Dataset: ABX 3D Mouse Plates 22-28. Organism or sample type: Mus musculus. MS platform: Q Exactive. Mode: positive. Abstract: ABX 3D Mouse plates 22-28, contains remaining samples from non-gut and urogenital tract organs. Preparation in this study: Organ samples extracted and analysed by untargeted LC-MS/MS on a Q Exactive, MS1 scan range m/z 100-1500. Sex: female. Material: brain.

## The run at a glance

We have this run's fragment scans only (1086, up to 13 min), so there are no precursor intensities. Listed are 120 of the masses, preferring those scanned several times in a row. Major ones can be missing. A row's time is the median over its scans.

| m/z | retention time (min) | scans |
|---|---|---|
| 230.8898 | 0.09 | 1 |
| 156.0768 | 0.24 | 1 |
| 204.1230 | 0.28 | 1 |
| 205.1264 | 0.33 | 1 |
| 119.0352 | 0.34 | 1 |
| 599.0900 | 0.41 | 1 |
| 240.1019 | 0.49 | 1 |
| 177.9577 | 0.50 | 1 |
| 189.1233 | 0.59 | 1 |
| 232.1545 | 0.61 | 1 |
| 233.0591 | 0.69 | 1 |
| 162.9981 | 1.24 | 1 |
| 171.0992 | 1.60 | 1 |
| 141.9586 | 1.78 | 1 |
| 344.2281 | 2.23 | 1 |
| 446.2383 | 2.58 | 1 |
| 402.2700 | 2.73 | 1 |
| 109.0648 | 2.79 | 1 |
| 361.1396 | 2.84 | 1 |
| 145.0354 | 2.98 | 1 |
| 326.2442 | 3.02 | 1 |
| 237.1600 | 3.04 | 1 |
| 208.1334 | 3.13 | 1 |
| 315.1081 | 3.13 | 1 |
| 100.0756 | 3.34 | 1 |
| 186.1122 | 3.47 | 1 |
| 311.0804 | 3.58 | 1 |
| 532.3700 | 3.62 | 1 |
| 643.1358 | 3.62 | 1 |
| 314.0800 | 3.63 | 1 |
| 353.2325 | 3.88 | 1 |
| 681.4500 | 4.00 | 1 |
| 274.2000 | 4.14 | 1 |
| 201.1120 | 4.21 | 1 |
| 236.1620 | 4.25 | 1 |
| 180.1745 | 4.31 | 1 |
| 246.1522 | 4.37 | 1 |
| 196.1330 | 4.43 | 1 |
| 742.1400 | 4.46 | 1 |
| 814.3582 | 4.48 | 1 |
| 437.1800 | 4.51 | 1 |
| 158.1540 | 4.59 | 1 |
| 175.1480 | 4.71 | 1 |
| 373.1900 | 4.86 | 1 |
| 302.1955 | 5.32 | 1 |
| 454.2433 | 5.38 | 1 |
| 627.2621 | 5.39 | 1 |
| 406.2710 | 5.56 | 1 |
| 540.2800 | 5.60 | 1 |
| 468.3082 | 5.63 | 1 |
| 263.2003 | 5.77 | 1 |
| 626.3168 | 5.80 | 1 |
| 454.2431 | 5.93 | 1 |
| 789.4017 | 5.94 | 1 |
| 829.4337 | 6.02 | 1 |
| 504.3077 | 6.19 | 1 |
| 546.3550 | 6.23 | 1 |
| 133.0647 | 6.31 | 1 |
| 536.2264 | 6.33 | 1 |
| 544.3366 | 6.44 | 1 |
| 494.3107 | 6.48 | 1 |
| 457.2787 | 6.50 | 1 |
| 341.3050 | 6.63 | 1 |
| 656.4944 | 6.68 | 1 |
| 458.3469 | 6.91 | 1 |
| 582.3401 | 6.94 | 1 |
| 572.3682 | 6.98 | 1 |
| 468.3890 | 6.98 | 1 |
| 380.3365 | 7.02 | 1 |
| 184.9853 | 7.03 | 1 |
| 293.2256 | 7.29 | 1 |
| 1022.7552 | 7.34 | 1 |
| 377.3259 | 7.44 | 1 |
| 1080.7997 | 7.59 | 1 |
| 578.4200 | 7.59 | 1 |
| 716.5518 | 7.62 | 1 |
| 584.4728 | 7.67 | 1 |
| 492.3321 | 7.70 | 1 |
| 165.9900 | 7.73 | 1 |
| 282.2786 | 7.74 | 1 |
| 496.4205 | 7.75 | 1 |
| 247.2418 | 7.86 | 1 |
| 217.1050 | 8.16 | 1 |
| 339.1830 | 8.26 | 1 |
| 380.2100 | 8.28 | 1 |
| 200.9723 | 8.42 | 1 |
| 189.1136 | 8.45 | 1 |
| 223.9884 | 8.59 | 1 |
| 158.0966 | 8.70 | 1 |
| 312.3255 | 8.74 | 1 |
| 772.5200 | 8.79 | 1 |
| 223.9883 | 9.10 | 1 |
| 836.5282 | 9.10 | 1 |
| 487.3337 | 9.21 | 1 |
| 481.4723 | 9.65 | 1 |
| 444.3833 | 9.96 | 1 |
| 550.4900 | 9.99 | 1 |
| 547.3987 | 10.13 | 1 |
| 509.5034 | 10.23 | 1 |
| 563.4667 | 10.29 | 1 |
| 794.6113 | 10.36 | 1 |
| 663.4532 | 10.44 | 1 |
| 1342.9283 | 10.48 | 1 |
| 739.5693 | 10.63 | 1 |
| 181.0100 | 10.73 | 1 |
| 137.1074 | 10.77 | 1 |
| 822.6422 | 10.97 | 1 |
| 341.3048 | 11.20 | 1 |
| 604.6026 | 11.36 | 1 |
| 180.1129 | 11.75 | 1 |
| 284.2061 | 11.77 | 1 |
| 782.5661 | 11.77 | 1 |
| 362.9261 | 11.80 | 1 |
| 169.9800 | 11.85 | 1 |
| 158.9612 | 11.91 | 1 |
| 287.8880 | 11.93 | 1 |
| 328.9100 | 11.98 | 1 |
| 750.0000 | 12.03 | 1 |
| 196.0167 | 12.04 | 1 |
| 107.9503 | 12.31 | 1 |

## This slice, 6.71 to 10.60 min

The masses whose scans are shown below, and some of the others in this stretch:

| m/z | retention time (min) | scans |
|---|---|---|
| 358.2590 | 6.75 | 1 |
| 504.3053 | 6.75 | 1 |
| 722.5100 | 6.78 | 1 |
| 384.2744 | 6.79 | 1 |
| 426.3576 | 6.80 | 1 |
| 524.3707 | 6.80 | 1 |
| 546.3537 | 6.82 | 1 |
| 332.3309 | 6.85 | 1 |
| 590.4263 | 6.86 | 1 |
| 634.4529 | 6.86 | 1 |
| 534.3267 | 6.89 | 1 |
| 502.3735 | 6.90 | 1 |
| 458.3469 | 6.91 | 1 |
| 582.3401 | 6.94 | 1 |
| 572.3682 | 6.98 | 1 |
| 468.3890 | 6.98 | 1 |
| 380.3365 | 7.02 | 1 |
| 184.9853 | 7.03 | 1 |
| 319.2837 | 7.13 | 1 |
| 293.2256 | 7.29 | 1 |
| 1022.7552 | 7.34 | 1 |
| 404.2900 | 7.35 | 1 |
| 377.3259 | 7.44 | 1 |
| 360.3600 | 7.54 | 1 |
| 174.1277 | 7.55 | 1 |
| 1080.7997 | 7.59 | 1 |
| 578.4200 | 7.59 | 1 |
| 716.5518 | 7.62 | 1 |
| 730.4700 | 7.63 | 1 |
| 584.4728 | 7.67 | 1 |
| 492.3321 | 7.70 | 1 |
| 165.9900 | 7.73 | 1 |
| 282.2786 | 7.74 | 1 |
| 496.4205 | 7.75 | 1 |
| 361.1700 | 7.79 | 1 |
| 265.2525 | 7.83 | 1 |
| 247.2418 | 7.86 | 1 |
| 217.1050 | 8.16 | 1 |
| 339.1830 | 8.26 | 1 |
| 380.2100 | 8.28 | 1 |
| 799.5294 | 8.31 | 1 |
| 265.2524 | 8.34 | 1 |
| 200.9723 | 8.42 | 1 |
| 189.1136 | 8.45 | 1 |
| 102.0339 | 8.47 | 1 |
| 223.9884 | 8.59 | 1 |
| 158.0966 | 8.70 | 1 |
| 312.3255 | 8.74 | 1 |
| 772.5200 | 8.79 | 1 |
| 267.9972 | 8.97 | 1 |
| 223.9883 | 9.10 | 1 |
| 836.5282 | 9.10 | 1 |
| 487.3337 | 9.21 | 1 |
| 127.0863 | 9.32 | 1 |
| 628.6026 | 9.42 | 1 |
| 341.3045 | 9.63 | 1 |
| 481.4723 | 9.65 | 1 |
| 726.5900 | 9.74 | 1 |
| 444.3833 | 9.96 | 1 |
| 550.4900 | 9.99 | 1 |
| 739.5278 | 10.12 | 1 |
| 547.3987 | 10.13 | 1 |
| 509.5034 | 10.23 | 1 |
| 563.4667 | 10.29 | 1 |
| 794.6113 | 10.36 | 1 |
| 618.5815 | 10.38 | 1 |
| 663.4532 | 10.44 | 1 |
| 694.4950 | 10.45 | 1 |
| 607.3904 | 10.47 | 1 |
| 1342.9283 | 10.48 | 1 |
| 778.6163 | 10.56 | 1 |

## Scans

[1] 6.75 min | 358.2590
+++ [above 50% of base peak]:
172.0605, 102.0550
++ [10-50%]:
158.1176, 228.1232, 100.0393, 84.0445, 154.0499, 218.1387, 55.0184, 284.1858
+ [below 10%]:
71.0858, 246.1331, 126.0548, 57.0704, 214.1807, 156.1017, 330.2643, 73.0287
Likely formula C19H35NO5 ([M+H]+, ion C19H36NO5+). Confidence 0.92.
Peak formulas, by exact mass:
- 330.2643: C18H36NO4+ loss of CO
- 284.1858: C15H26NO4+ loss of C4H10O
- 246.1331: C11H20NO5+
- 228.1232: C11H18NO4+
- 218.1387: C10H20NO4+
- 214.1807: C12H24NO2+
- 172.0605: C7H10NO4+
- 158.1176: C8H16NO2+
- 156.1017: C8H14NO2+
- 154.0499: C7H8NO3+
- 126.0548: C6H8NO2+
- 102.0550: C4H8NO2+
- 100.0393: C4H6NO2+
- 84.0445: C4H6NO+
- 73.0287: C3H5O2+
- 71.0858: C5H11+
- 57.0704: C4H9+
- 55.0184: C3H3O+

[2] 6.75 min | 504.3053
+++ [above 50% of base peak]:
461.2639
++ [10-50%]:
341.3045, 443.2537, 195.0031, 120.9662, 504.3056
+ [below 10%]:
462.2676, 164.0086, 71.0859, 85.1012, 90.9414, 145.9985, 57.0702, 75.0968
Lipid LPE 18:0 (C23H48NO7P, [M+Na]+), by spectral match.
Peak formulas, by exact mass:
- 504.3056: precursor
- 461.2639: C21H43NaO7P+ loss of C2H5N
- 443.2537: C21H41NaO6P+ loss of C2H7NO
- 341.3045: C21H41O3+
- 195.0031: C3H9NaO6P+
- 164.0086: C2H8NNaO4P+
- 145.9985: C2H6NNaO3P+

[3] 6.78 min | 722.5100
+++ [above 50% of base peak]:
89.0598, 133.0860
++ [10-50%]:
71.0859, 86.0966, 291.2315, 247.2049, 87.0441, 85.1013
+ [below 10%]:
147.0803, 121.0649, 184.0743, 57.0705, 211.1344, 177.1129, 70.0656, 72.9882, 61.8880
Small ions: 133.0860 C6H13O3+, 121.0649 C8H9O+, 89.0598 C4H9O2+, 87.0441 C4H7O2+, 86.0966 C5H12N+, 85.1013 C6H13+, 71.0859 C5H11+, 70.0656 C4H8N+, 57.0705 C4H9+. Commonly read as 133.0860 (polyethylene glycol unit), 89.0598 (polyethylene glycol unit), though other structures fit.

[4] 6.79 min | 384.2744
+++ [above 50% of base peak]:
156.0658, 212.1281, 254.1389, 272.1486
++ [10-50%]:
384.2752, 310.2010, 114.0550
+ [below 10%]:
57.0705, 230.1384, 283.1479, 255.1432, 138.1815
Best ion formula, uncertain: C21H38NO5+. Confidence 0.80.
Peak formulas, by exact mass:
- 384.2752: precursor
- 310.2010: C17H28NO4+ loss of C4H10O
- 272.1486: C13H22NO5+
- 254.1389: C13H20NO4+
- 230.1384: C11H20NO4+
- 212.1281: C11H18NO3+
- 156.0658: C7H10NO3+
- 114.0550: C5H8NO2+
- 57.0705: C4H9+

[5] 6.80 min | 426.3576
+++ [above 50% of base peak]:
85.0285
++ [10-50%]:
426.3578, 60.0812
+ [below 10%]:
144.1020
Ion formula C25H48NO4+; adduct and structure open. Confidence 1.00.
Peak formulas, by exact mass:
- 426.3578: precursor
- 85.0285: C4H5O2+
- 60.0812: C3H10N+

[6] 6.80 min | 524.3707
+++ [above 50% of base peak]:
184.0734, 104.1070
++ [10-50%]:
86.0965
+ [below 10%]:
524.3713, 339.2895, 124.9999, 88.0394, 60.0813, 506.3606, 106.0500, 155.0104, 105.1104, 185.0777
[M+H]+ of LPC 18:0, C26H54NO7P (rule-based lipid annotation).
Peak formulas, by exact mass:
- 524.3713: precursor
- 506.3606: C26H53NO6P+ loss of H2O
- 339.2895: C21H39O3+
- 184.0734: C5H15NO4P+
- 124.9999: C2H6O4P+
- 104.1070: C5H14NO+
- 88.0394: C3H6NO2+
- 86.0965: C5H12N+
- 60.0813: C3H10N+

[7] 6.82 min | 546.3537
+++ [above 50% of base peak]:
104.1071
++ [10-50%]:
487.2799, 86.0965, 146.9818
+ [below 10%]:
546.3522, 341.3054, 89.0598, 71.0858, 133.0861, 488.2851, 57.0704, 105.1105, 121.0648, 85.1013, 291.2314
Elutes with scan 6, and the two masses fit one molecule, C26H54NO7P, as [M+H]+ there and [M+Na]+ here. Lipid LPC 18:0 (C26H54NO7P, [M+Na]+), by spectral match.
Peak formulas, by exact mass:
- 546.3522: precursor
- 487.2799: C23H45NaO7P+ loss of C3H9N
- 341.3054: C21H41O3+
- 146.9818: C2H5NaO4P+
- 104.1071: C5H14NO+
- 86.0965: C5H12N+
- 85.1013: C6H13+
- 71.0858: C5H11+
- 57.0704: C4H9+

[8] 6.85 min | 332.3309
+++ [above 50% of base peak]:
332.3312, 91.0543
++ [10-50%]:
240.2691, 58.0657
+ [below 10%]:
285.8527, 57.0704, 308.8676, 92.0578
Ion formula C23H42N+; adduct and structure open. Confidence 1.00.
Peak formulas, by exact mass:
- 332.3312: precursor
- 240.2691: C16H34N+ loss of C7H8
- 91.0543: C7H7+
- 58.0657: C3H8N+

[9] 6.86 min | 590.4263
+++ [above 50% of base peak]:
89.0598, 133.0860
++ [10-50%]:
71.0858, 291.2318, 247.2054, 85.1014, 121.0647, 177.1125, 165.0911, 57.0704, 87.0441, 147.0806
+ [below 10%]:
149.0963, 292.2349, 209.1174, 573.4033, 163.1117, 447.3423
Likely formula C31H56O9 ([M+NH4]+, ion C31H60NO9+). Confidence 0.98.
Ranked candidates for C31H56O9 [M+NH4]+:
- CCCCCCCCCc1ccc(OCCOCCOCCOCCOCCOCCOCCOCCO)cc1 0.42
- CCCCCCC(C)(C)c1ccc(OCCOCCOCCOCCOCCOCCOCCOCCO)cc1 0.07
- CCC(C)CCC(CC)c1ccc(OCCOCCOCCOCCOCCOCCOCCOCCO)cc1 0.03
- something else 0.48
Peak formulas, by exact mass:
- 291.2318: C19H31O2+
- 247.2054: C17H27O+
- 165.0911: C10H13O2+
- 149.0963: C10H13O+
- 147.0806: C10H11O+
- 121.0647: C8H9O+
- 87.0441: C4H7O2+
- 85.1014: C6H13+
- 71.0858: C5H11+
- 57.0704: C4H9+

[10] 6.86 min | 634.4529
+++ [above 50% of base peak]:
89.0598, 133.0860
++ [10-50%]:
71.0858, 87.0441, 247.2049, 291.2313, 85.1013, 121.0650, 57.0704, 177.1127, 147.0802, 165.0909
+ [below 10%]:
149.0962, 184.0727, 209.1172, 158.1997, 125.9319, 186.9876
[M+NH4]+ of Nonoxynol-9 (C33H60O10); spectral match. C(COCCOCCOCCOCCO)OCCOCCOCCOCCOc1ccc(CCCCCCCCC)cc1.
Peak formulas, by exact mass:
- 291.2313: C19H31O2+ from *CCOCCOc1ccc(CCCCCCCCC)cc1
- 247.2049: C17H27O+ from *CCOc1ccc(CCCCCCCCC)cc1
- 209.1172: C12H17O3+
- 177.1127: C8H17O4+ from *CCOCCOCCOCCO
- 165.0909: C10H13O2+
- 149.0962: C10H13O+
- 147.0802: C10H11O+
- 133.0860: C6H13O3+ from *CCOCCOCCO
- 121.0650: C8H9O+
- 89.0598: C4H9O2+ from *CCOCCO
- 87.0441: C4H7O2+
- 85.1013: C6H13+ from *CCCCCC
- 71.0858: C5H11+ from *CCCCC
- 57.0704: C4H9+ from *CCCC

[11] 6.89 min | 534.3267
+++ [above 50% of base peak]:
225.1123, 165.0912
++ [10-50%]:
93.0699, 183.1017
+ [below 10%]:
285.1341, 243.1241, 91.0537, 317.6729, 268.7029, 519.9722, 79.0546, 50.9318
Likely formula C26H44O10 ([M+NH4]+, ion C26H48NO10+). Confidence 0.93.
Peak formulas, by exact mass:
- 285.1341: C14H21O6+
- 225.1123: C12H17O4+
- 183.1017: C10H15O3+
- 165.0912: C10H13O2+
- 93.0699: C7H9+
- 91.0537: C7H7+

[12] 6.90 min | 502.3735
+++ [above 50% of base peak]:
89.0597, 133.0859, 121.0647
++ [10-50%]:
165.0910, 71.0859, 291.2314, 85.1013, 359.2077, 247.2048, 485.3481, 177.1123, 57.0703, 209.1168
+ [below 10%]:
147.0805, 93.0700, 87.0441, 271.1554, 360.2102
Ion formula C27H52NO7+; adduct and structure open. Confidence 1.00. Class: Benzene and substituted derivatives.
Peak formulas, by exact mass:
- 485.3481: C27H49O7+ loss of NH3
- 359.2077: C18H31O7+
- 247.2048: C17H27O+
- 209.1168: C12H17O3+
- 165.0910: C10H13O2+
- 147.0805: C10H11O+
- 121.0647: C8H9O+
- 93.0700: C7H9+
- 87.0441: C4H7O2+
- 85.1013: C6H13+
- 71.0859: C5H11+
- 57.0703: C4H9+

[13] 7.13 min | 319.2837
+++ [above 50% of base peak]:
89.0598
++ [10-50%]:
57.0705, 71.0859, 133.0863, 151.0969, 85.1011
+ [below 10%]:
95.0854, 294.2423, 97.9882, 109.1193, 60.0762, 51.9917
Level 2: Triethylene Glycol Monododecyl Ether | C18H38O4 | [M+H]+ | CCCCCCCCCCCCOCCOCCOCCO Chain isomers are possible.
Peak formulas, by exact mass:
- 151.0969: C6H15O4+
- 85.1011: C6H13+
- 71.0859: C5H11+
- 57.0705: C4H9+

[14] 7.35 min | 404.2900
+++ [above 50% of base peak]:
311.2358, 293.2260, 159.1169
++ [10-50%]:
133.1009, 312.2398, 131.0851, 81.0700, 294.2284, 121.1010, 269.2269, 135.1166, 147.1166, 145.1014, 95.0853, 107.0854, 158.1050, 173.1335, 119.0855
Candidate ion formulas, none certain: C23H38N3O3+, score 0.36. Small ions: 159.1169 C12H15+, 147.1166 C11H15+, 145.1014 C11H13+, 135.1166 C10H15+, 133.1009 C10H13+, 131.0851 C10H11+, 121.1010 C9H13+, 119.0855 C9H11+, 107.0854 C8H11+, 95.0853 C7H11+, 81.0700 C6H9+.

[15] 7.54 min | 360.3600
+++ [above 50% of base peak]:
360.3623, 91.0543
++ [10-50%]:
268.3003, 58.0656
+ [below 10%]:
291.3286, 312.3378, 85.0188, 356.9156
Small ions: 91.0543 C7H7+, 58.0656 C3H8N+. Commonly read as 91.0543 (benzyl or tropylium), though other structures fit.

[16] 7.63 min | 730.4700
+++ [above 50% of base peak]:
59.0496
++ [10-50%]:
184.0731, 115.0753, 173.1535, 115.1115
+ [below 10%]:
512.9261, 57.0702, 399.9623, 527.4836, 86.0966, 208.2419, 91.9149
Small ions: 173.1535 C10H21O2+, 115.1115 C7H15O+, 115.0753 C6H11O2+, 86.0966 C5H12N+, 59.0496 C3H7O+, 57.0702 C4H9+.

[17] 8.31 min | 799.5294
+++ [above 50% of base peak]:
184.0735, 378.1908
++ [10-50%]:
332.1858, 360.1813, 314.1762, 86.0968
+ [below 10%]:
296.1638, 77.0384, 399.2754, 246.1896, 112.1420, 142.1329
Best ion formula, uncertain: C43H77NO10P+. The selected precursor is its M+1 isotope peak. Confidence 0.59.

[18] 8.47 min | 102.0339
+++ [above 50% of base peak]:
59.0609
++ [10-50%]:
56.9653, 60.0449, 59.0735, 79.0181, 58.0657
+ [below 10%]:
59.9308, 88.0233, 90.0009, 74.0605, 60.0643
Unassigned.

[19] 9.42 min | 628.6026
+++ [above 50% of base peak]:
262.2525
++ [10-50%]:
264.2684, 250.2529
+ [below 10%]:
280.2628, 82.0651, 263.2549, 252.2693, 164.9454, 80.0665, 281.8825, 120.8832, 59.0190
Ion formula C42H78NO2+; adduct and structure open. Confidence 1.00.
Peak formulas, by exact mass:
- 280.2628: C18H34NO+
- 264.2684: C18H34N+
- 262.2525: C18H32N+
- 252.2693: C17H34N+
- 250.2529: C17H32N+
- 82.0651: C5H8N+

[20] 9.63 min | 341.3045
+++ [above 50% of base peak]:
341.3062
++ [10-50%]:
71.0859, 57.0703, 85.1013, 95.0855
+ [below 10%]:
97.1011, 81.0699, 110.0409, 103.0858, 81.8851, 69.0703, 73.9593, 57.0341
Likely the lipid MG 18:0 (C21H42O4, [M+H-H2O]+). Confidence 0.78.
Peak formulas, by exact mass:
- 341.3062: precursor
- 97.1011: C7H13+
- 95.0855: C7H11+
- 85.1013: C6H13+
- 81.0699: C6H9+
- 71.0859: C5H11+
- 69.0703: C5H9+
- 57.0703: C4H9+
- 57.0341: C3H5O+

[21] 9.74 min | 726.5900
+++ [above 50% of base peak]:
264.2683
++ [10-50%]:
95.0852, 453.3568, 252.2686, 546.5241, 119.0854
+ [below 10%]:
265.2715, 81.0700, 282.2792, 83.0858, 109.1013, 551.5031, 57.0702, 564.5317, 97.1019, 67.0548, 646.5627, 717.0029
Lipid: HexCer 18:1;O2/18:1 (C42H79NO8, [M+H]+).
Peak formulas, by exact mass:
- 546.5241: C36H68NO2+
- 453.3568: C27H49O5+
- 282.2792: C18H36NO+
- 264.2683: C18H34N+
- 252.2686: C17H34N+
- 119.0854: C9H11+
- 95.0852: C7H11+
- 83.0858: C6H11+
- 81.0700: C6H9+

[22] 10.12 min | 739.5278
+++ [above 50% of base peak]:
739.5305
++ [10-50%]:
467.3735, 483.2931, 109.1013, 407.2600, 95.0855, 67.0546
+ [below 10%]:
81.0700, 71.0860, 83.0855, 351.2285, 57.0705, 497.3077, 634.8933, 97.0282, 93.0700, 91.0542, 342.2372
Best ion formula, uncertain: C42H76O8P+. Confidence 0.53.
Peak formulas, by exact mass:
- 739.5305: precursor
- 467.3735: C28H51O5+
- 351.2285: C17H36O5P+
- 109.1013: C8H13+
- 97.0282: C5H5O2+
- 95.0855: C7H11+
- 93.0700: C7H9+
- 91.0542: C7H7+
- 83.0855: C6H11+
- 81.0700: C6H9+
- 71.0860: C5H11+
- 67.0546: C5H7+
- 57.0705: C4H9+

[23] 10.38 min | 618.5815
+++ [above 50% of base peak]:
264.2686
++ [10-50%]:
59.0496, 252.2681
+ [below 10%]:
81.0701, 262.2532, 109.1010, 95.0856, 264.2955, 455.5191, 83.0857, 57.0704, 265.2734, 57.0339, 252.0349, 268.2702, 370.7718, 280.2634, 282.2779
ceramide; Cer 18:1;O2/22:2; C40H75NO3; [M+H]+.
Peak formulas, by exact mass:
- 280.2634: C18H34NO+
- 264.2686: C18H34N+
- 262.2532: C18H32N+
- 252.2681: C17H34N+
- 109.1010: C8H13+
- 95.0856: C7H11+
- 83.0857: C6H11+
- 81.0701: C6H9+
- 59.0496: C3H7O+
- 57.0704: C4H9+
- 57.0339: C3H5O+

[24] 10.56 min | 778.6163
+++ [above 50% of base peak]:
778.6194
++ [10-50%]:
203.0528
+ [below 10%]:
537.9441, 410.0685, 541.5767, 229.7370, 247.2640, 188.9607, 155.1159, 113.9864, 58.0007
Likely formula C44H85NO8 ([M+Na]+, ion C44H85NNaO8+).

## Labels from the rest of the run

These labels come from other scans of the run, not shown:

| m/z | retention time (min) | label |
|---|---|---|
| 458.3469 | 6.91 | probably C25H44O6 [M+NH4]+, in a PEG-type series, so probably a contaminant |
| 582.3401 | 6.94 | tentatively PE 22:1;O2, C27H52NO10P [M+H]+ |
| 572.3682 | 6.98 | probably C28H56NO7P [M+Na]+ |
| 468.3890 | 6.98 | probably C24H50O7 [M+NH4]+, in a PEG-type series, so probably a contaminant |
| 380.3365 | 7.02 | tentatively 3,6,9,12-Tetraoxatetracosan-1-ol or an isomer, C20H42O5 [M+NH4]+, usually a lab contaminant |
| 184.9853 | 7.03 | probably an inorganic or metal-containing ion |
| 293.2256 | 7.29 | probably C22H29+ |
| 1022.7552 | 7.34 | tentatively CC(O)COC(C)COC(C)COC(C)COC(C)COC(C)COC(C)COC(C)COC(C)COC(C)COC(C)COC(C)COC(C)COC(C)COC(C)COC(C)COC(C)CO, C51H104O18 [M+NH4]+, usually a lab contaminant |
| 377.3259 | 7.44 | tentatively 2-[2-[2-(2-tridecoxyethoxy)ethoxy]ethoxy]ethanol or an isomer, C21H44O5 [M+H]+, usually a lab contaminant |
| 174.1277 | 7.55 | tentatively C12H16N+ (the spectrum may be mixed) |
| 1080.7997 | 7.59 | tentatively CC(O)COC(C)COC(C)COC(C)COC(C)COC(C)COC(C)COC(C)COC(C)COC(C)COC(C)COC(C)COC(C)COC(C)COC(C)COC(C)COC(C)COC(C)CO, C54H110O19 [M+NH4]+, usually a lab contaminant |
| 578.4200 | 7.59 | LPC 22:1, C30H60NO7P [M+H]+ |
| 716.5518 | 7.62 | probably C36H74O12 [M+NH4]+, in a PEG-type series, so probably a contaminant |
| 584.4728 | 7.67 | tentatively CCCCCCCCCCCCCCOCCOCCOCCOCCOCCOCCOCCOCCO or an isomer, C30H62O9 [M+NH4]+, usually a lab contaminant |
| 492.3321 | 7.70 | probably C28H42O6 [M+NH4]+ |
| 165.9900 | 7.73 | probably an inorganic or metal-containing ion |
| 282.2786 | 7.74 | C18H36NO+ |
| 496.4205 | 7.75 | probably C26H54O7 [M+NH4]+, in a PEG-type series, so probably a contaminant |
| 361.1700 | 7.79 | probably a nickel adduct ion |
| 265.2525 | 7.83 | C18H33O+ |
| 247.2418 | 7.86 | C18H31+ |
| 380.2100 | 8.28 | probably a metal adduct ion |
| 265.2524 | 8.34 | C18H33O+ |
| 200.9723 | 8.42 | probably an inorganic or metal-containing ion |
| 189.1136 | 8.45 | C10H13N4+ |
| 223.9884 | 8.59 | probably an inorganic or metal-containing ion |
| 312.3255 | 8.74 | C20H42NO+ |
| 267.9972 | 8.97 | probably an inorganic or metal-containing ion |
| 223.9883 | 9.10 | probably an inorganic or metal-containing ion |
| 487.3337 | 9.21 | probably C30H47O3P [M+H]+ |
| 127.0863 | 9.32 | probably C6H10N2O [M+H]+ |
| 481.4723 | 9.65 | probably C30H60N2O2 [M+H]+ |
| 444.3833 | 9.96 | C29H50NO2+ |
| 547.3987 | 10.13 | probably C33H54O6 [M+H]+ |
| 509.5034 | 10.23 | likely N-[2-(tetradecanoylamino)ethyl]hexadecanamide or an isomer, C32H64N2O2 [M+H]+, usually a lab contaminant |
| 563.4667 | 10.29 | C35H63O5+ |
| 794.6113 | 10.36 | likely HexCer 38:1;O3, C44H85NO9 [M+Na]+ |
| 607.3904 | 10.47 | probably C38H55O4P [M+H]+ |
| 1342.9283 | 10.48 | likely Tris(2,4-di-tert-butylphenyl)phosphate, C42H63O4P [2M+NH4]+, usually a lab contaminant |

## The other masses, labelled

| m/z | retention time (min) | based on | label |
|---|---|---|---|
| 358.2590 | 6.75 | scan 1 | probably C19H35NO5 [M+H]+ |
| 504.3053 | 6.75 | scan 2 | putatively LPE 18:0, C23H48NO7P [M+Na]+ |
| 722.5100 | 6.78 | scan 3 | unassigned |
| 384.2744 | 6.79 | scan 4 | tentatively C21H38NO5+ |
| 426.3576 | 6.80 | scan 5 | C25H48NO4+ |
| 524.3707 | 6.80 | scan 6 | LPC 18:0, C26H54NO7P [M+H]+ |
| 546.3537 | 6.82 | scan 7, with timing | probably [M+Na]+ of the molecule that gives 524.3707 (LPC 18:0) |
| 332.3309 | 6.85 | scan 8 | C23H42N+ |
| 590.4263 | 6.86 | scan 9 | probably C31H56O9 [M+NH4]+, in a PEG-type series, so probably a contaminant |
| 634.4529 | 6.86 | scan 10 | putatively Nonoxynol-9, C33H60O10 [M+NH4]+, usually a lab contaminant |
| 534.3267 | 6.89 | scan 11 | probably C26H44O10 [M+NH4]+ |
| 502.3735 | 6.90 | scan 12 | C27H52NO7+, in a PEG-type series, so probably a contaminant |
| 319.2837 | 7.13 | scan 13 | putatively Triethylene Glycol Monododecyl Ether or an isomer, C18H38O4 [M+H]+, usually a lab contaminant |
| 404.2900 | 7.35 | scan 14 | unassigned |
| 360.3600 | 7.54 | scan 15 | unassigned |
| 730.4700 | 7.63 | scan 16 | unassigned |
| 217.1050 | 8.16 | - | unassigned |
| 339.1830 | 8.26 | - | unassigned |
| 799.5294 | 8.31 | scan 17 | perhaps an isotope peak of C43H77NO10P+ |
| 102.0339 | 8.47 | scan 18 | unassigned |
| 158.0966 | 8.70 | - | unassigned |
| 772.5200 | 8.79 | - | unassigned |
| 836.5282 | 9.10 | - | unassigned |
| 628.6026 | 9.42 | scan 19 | C42H78NO2+ |
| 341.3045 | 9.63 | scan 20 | likely MG 18:0, C21H42O4 [M+H-H2O]+ |
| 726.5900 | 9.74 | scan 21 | HexCer 18:1;O2/18:1, C42H79NO8 [M+H]+ |
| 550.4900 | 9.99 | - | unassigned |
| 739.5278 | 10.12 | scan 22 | tentatively C42H76O8P+ |
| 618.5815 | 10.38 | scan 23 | Cer 18:1;O2/22:2, C40H75NO3 [M+H]+ |
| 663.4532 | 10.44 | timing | probably [M+H]+ of the molecule that gives 1342.9283 (likely Tris(2,4-di-tert-butylphenyl)phosphate), usually a lab contaminant |
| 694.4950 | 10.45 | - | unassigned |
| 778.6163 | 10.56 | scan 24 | probably C44H85NO8 [M+Na]+ |

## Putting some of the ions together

- At 6.80 min, 2 masses probably come from one molecule, LPC 18:0 (C26H54NO7P): 524.3707 [M+H]+ and 546.3537 [M+Na]+.
- At 10.48 min, 2 masses probably come from one molecule, likely Tris(2,4-di-tert-butylphenyl)phosphate (C42H63O4P), usually a lab contaminant: 1342.9283 [2M+NH4]+ and 663.4532 [M+H]+.